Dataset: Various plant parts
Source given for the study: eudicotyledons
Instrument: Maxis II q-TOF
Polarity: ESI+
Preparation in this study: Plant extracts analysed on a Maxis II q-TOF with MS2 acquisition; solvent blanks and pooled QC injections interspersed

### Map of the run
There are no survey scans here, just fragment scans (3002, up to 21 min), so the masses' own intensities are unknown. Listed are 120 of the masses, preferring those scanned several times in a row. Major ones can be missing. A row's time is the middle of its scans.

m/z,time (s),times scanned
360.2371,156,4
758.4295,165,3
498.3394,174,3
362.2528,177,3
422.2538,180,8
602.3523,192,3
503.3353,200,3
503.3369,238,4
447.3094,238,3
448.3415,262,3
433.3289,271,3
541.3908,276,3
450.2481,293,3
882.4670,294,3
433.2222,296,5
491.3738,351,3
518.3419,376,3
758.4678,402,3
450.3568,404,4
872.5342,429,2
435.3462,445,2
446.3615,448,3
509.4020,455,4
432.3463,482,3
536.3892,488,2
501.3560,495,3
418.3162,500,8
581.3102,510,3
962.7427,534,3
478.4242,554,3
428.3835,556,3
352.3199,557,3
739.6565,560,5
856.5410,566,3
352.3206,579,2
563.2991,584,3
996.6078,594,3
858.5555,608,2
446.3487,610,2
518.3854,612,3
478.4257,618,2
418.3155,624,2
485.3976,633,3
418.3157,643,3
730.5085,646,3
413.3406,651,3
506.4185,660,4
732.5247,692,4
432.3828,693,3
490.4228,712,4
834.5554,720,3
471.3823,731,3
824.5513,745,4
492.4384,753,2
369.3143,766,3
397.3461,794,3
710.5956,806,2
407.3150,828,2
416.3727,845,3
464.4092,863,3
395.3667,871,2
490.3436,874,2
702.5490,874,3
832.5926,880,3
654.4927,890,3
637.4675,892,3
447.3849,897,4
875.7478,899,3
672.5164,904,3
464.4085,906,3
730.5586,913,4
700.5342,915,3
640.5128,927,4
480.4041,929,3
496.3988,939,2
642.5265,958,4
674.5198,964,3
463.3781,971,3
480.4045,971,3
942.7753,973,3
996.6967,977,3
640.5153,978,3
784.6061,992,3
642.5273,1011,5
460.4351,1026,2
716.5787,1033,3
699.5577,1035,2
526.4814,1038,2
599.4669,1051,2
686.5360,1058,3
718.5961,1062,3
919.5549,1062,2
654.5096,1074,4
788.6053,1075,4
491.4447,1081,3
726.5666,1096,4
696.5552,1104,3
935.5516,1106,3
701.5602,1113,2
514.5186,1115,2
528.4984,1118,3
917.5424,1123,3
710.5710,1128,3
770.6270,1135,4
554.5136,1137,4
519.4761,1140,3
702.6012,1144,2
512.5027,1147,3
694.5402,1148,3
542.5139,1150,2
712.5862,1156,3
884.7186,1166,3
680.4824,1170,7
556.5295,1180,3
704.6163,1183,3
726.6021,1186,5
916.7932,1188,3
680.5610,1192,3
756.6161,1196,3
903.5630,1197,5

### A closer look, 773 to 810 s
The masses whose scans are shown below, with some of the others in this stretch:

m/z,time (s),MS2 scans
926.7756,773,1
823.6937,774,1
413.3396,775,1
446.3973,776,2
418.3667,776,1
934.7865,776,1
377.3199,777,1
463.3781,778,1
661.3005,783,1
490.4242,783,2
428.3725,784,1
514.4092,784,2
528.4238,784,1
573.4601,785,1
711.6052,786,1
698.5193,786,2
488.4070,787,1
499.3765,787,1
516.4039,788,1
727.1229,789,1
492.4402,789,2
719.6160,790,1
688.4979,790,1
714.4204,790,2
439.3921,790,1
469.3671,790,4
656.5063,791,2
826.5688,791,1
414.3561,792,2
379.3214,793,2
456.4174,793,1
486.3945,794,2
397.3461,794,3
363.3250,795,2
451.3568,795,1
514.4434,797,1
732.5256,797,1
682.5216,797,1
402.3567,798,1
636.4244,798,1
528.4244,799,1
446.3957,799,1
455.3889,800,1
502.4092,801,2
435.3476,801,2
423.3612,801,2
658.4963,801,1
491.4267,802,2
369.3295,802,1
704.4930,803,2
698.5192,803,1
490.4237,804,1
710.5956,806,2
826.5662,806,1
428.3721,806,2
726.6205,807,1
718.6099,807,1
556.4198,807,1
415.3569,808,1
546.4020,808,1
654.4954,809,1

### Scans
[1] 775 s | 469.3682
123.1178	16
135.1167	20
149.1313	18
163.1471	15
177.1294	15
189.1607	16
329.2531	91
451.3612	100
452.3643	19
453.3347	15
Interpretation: Ion formula C31H49O3+; adduct and structure open.
Assigned peaks: m/z 453.3347 C30H45O3+ (loss of CH4); m/z 451.3612 C31H47O2+ (loss of H2O)

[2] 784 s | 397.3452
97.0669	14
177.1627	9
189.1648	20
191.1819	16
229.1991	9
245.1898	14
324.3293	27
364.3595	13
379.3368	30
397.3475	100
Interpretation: Tentative composition C28H45O+.
Candidates for C28H44O [M+H]+, with the chance of each: ergosta-5,7,24(28)-trien-3beta-ol, C=C(CCC(C)C1CCC2C3=CC=C4CC(O)CCC4(C)C3CCC21C)C(C)C 46%; not listed 54%
Assigned peaks: m/z 397.3475 C28H45O+ precursor; m/z 379.3368 C28H43+ (loss of H2O); m/z 245.1898 C17H25O+; m/z 189.1648 C14H21+; m/z 177.1627 C13H21+

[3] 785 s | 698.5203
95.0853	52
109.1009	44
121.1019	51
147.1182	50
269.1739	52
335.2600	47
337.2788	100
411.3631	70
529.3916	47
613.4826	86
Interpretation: Unknown.

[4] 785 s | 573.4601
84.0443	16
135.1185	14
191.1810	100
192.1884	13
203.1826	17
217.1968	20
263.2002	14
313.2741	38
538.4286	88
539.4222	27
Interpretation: Not annotated.

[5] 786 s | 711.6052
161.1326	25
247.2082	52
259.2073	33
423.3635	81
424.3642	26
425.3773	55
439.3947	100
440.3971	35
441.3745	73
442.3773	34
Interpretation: No confident match or formula.

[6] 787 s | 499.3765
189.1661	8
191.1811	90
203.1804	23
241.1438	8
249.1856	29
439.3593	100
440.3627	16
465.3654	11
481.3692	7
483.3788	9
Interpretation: Ion formula C32H51O4+; adduct and structure open. Likely class: Prenol lipids.
Assigned peaks: m/z 481.3692 C32H49O3+ (loss of H2O); m/z 439.3593 C30H47O2+ (loss of C2H4O2); m/z 249.1856 C16H25O2+; m/z 241.1438 C13H21O4+; m/z 203.1804 C15H23+; m/z 191.1811 C14H23+

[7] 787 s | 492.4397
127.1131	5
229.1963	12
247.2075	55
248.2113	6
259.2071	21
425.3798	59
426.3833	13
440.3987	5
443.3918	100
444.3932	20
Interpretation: Likely formula C31H54O3 ([M+NH4]+, ion C31H58NO3+).
Assigned peaks: m/z 443.3918 C30H51O2+; m/z 425.3798 C30H49O+; m/z 259.2071 C18H27O+; m/z 247.2075 C17H27O+; m/z 229.1963 C17H25+; m/z 127.1131 C8H15O+

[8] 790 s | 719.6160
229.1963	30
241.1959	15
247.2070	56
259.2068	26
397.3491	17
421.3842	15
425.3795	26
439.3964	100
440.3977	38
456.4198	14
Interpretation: Unknown.

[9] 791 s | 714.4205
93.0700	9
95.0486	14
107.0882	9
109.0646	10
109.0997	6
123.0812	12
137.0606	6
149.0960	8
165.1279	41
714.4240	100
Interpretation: Unknown.

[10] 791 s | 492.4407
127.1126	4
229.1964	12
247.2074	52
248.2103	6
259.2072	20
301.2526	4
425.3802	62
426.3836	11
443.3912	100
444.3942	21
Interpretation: Likely formula C31H54O3 ([M+NH4]+, ion C31H58NO3+).
Assigned peaks: m/z 443.3912 C30H51O2+; m/z 425.3802 C30H49O+; m/z 259.2072 C18H27O+; m/z 247.2074 C17H27O+; m/z 229.1964 C17H25+; m/z 127.1126 C8H15O+

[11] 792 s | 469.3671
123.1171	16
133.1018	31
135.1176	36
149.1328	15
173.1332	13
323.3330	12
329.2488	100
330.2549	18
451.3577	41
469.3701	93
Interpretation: Ion formula C31H49O3+; adduct and structure open.
Assigned peaks: m/z 469.3701 C31H49O3+ precursor; m/z 451.3577 C31H47O2+ (loss of H2O); m/z 329.2488 C22H33O2+; m/z 323.3330 C22H43O+; m/z 173.1332 C13H17+

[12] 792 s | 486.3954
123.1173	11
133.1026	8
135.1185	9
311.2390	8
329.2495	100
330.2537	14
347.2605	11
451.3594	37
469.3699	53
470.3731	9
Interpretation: Likely formula C31H48O3 ([M+NH4]+, ion C31H52NO3+).
Assigned peaks: m/z 469.3699 C31H49O3+ (loss of NH3); m/z 451.3594 C31H47O2+ (loss of H2O + NH3); m/z 347.2605 C22H35O3+; m/z 329.2495 C22H33O2+; m/z 311.2390 C22H31O+

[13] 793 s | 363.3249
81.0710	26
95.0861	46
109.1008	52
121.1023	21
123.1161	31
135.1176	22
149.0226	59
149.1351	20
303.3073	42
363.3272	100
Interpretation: Ion formula C24H43O2+; adduct and structure open.
Assigned peaks: m/z 363.3272 C24H43O2+ precursor; m/z 303.3073 C22H39+ (loss of C2H4O2); m/z 109.1008 C8H13+; m/z 95.0861 C7H11+; m/z 81.0710 C6H9+

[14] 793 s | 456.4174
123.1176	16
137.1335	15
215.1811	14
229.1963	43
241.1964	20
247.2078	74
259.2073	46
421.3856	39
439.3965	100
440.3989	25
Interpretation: Formula candidates: C31H54NO+, score 0.74. Top candidate: [M+H]+ of C31H53NO. Assuming C31H54NO+: fragments: 439.3965 C31H51O+, 421.3856 C31H49+, 259.2073 C18H27O+, 247.2078 C17H27O+, 241.1964 C18H25+, 229.1963 C17H25+, 215.1811 C16H23+, 137.1335 C10H17+.

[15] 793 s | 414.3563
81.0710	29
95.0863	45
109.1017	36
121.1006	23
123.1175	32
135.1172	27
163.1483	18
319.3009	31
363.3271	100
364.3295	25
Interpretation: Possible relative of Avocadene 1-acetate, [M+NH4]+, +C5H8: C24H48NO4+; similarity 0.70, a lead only. Formula candidates: C24H48NO4+, score 0.77. Assuming C24H48NO4+: assigned product ions: 319.3009 C22H39O+, 109.1017 C8H13+, 95.0863 C7H11+, 81.0710 C6H9+.

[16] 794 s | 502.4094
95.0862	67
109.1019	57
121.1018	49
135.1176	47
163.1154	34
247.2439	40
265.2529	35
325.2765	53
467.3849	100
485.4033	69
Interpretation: Fragments with one fitting formula: 109.1019 C8H13+, 95.0862 C7H11+.

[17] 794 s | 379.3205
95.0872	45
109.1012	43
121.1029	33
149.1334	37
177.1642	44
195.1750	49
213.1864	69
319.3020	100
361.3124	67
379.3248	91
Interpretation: Ion formula C24H43O3+; adduct and structure open.
Assigned peaks: m/z 361.3124 C24H41O2+ (loss of H2O); m/z 319.3020 C22H39O+ (loss of C2H4O2); m/z 213.1864 C13H25O2+; m/z 195.1750 C13H23O+; m/z 177.1642 C13H21+; m/z 109.1012 C8H13+; m/z 95.0872 C7H11+

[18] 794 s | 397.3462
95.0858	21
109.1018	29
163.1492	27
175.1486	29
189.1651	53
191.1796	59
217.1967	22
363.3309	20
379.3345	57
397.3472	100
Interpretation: Ion formula C28H45O+; adduct and structure open.
Assigned peaks: m/z 397.3472 C28H45O+ precursor; m/z 379.3345 C28H43+ (loss of H2O); m/z 217.1967 C16H25+; m/z 191.1796 C14H23+; m/z 189.1651 C14H21+; m/z 109.1018 C8H13+; m/z 95.0858 C7H11+

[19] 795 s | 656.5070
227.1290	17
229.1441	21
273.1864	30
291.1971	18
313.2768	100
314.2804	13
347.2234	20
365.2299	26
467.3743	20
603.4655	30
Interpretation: Tentative composition C37H70NO8+. A better scan would help confirm this.
Assigned peaks: m/z 603.4655 C37H63O6+ (loss of 2 H2O + NH3); m/z 467.3743 C28H51O5+; m/z 291.1971 C18H27O3+; m/z 273.1864 C18H25O2+; m/z 229.1441 C12H21O4+; m/z 227.1290 C12H19O4+

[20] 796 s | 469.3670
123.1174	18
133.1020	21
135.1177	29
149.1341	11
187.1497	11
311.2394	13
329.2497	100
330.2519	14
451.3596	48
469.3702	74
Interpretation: Ion formula C31H49O3+; adduct and structure open.
Assigned peaks: m/z 469.3702 C31H49O3+ precursor; m/z 451.3596 C31H47O2+ (loss of H2O); m/z 329.2497 C22H33O2+; m/z 311.2394 C22H31O+; m/z 187.1497 C14H19+

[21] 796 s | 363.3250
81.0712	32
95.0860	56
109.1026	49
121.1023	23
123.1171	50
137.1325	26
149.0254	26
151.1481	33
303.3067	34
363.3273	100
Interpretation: Ion formula C24H43O2+; adduct and structure open.
Assigned peaks: m/z 363.3273 C24H43O2+ precursor; m/z 303.3067 C22H39+ (loss of C2H4O2); m/z 151.1481 C11H19+; m/z 137.1325 C10H17+; m/z 109.1026 C8H13+; m/z 95.0860 C7H11+; m/z 81.0712 C6H9+

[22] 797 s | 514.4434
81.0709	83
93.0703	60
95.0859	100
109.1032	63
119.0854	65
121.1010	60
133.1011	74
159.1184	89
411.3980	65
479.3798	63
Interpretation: Fragments with one fitting formula: 95.0859 C7H11+, 93.0703 C7H9+, 81.0709 C6H9+.

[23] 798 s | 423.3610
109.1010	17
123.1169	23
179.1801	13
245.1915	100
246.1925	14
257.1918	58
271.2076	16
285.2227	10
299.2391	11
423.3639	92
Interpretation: Ion formula C30H47O+; adduct and structure open.
Assigned peaks: m/z 423.3639 C30H47O+ precursor; m/z 299.2391 C21H31O+; m/z 285.2227 C20H29O+; m/z 271.2076 C19H27O+; m/z 257.1918 C18H25O+; m/z 245.1915 C17H25O+; m/z 179.1801 C13H23+; m/z 109.1010 C8H13+

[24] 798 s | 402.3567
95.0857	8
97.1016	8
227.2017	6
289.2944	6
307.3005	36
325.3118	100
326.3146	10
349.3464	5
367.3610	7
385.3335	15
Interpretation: Tentative composition C23H48NO4+.
Assigned peaks: m/z 385.3335 C23H45O4+ (loss of NH3); m/z 325.3118 C21H41O2+ (loss of C2H7NO2); m/z 307.3005 C21H39O+; m/z 227.2017 C14H27O2+; m/z 97.1016 C7H13+; m/z 95.0857 C7H11+

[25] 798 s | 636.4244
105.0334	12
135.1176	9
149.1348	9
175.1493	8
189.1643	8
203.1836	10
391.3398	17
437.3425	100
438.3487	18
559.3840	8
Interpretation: Tentative composition C39H58NO6+.
Assigned peaks: m/z 437.3425 C30H45O2+; m/z 189.1643 C14H21+; m/z 105.0334 C7H5O+

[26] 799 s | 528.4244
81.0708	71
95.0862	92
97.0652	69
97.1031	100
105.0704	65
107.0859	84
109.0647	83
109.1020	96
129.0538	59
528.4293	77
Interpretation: Fragments with one fitting formula: 109.1020 C8H13+, 107.0859 C8H11+, 95.0862 C7H11+, 81.0708 C6H9+.

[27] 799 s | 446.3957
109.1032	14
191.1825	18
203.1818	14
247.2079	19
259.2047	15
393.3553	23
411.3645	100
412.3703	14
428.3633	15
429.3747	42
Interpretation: Likely formula C29H48O2 ([M+NH4]+, ion C29H52NO2+). A better scan would help confirm this.
Assigned peaks: m/z 429.3747 C29H49O2+ (loss of NH3); m/z 411.3645 C29H47O+ (loss of H2O + NH3); m/z 393.3553 C29H45+ (loss of 2 H2O + NH3); m/z 259.2047 C18H27O+; m/z 247.2079 C17H27O+

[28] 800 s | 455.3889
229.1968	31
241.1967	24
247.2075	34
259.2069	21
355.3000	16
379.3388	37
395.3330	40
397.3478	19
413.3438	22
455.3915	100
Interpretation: Tentative composition C31H51O2+. A better scan would help confirm this.
Assigned peaks: m/z 455.3915 C31H51O2+ precursor; m/z 413.3438 C28H45O2+ (loss of C3H6); m/z 397.3478 C28H45O+ (loss of C3H6O); m/z 395.3330 C28H43O+ (loss of C3H8O); m/z 379.3388 C28H43+ (loss of C3H8O2); m/z 355.3000 C25H39O+; m/z 259.2069 C18H27O+; m/z 247.2075 C17H27O+; m/z 241.1967 C18H25+; m/z 229.1968 C17H25+

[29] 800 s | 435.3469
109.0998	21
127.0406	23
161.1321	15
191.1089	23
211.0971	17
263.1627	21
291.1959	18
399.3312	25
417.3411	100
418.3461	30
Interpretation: Tentative composition C27H47O4+.

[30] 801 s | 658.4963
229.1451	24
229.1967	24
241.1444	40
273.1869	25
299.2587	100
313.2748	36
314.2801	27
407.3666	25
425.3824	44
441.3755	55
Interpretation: Unassigned.

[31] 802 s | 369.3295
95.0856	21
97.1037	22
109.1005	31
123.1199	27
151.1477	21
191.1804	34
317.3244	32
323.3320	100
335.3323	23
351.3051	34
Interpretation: Unassigned.

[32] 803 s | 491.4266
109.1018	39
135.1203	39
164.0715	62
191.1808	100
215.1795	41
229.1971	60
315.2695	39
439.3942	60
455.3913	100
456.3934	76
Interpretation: Formula candidates: C29H55N4O2+, score 0.20. Fragments with one fitting formula: 109.1018 C8H13+.

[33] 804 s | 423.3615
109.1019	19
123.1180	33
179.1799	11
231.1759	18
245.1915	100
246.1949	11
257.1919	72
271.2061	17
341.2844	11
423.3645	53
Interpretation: Ion formula C30H47O+; adduct and structure open.
Assigned peaks: m/z 423.3645 C30H47O+ precursor; m/z 341.2844 C24H37O+ (loss of C6H10); m/z 271.2061 C19H27O+; m/z 257.1919 C18H25O+; m/z 245.1915 C17H25O+; m/z 231.1759 C16H23O+; m/z 179.1799 C13H23+; m/z 109.1019 C8H13+

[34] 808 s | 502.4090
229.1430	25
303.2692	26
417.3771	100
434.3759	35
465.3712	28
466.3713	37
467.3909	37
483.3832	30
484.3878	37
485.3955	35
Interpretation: Tentative composition C28H56NO6+. A better scan would help confirm this.

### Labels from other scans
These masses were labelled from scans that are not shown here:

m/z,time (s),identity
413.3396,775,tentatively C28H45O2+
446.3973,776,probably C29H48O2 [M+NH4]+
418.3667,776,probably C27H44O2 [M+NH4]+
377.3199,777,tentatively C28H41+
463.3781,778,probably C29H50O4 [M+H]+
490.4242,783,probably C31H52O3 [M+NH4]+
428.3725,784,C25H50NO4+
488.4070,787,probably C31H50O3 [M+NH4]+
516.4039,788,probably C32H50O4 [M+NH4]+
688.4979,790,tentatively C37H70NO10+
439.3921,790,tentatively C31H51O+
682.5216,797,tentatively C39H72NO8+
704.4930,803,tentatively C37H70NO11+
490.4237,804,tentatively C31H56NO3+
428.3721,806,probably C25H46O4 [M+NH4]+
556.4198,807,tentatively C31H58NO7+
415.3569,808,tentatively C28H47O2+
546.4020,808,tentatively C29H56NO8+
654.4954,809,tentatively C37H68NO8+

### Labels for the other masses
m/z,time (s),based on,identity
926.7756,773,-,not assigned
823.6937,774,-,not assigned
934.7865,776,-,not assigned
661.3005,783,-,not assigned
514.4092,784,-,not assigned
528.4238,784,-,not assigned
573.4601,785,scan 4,not assigned
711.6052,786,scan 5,not assigned
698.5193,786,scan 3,not assigned
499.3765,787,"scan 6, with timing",probably [M+H]+ of the molecule that gives 516.4039 (C32H50O4)
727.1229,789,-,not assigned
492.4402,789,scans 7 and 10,probably C31H54O3 [M+NH4]+
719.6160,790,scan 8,not assigned
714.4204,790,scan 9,not assigned
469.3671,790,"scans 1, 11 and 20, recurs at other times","C31H49O3+ (perhaps background, or a peak's tail)"
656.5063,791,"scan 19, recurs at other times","tentatively C37H70NO8+ (perhaps background, or a peak's tail)"
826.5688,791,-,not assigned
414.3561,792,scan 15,not assigned
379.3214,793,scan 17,C24H43O3+
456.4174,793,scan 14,not assigned
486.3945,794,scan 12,probably C31H48O3 [M+NH4]+
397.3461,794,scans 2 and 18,tentatively C28H45O+
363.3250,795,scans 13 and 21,C24H43O2+
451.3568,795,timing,probably [M+H-H2O]+ of the molecule that gives 486.3945 (C31H48O3)
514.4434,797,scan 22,not assigned
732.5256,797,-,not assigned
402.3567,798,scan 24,tentatively C23H48NO4+
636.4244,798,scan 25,tentatively C39H58NO6+
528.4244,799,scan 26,not assigned
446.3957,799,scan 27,probably C29H48O2 [M+NH4]+
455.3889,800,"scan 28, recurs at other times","tentatively C31H51O2+ (perhaps background, or a peak's tail)"
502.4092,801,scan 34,tentatively C28H56NO6+
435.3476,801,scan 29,tentatively C27H47O4+
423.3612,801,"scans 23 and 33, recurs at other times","C30H47O+ (perhaps background, or a peak's tail)"
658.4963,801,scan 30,not assigned
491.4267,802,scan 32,not assigned
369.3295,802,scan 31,not assigned
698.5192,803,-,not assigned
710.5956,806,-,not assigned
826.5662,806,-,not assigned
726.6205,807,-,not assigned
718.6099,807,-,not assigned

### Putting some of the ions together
- At 788 s, 2 masses probably come from one molecule, C32H50O4: 516.4039 [M+NH4]+ and 499.3765 [M+H]+.
- At 794 s, 2 masses probably come from one molecule, C31H48O3: 486.3945 [M+NH4]+ and 451.3568 [M+H-H2O]+.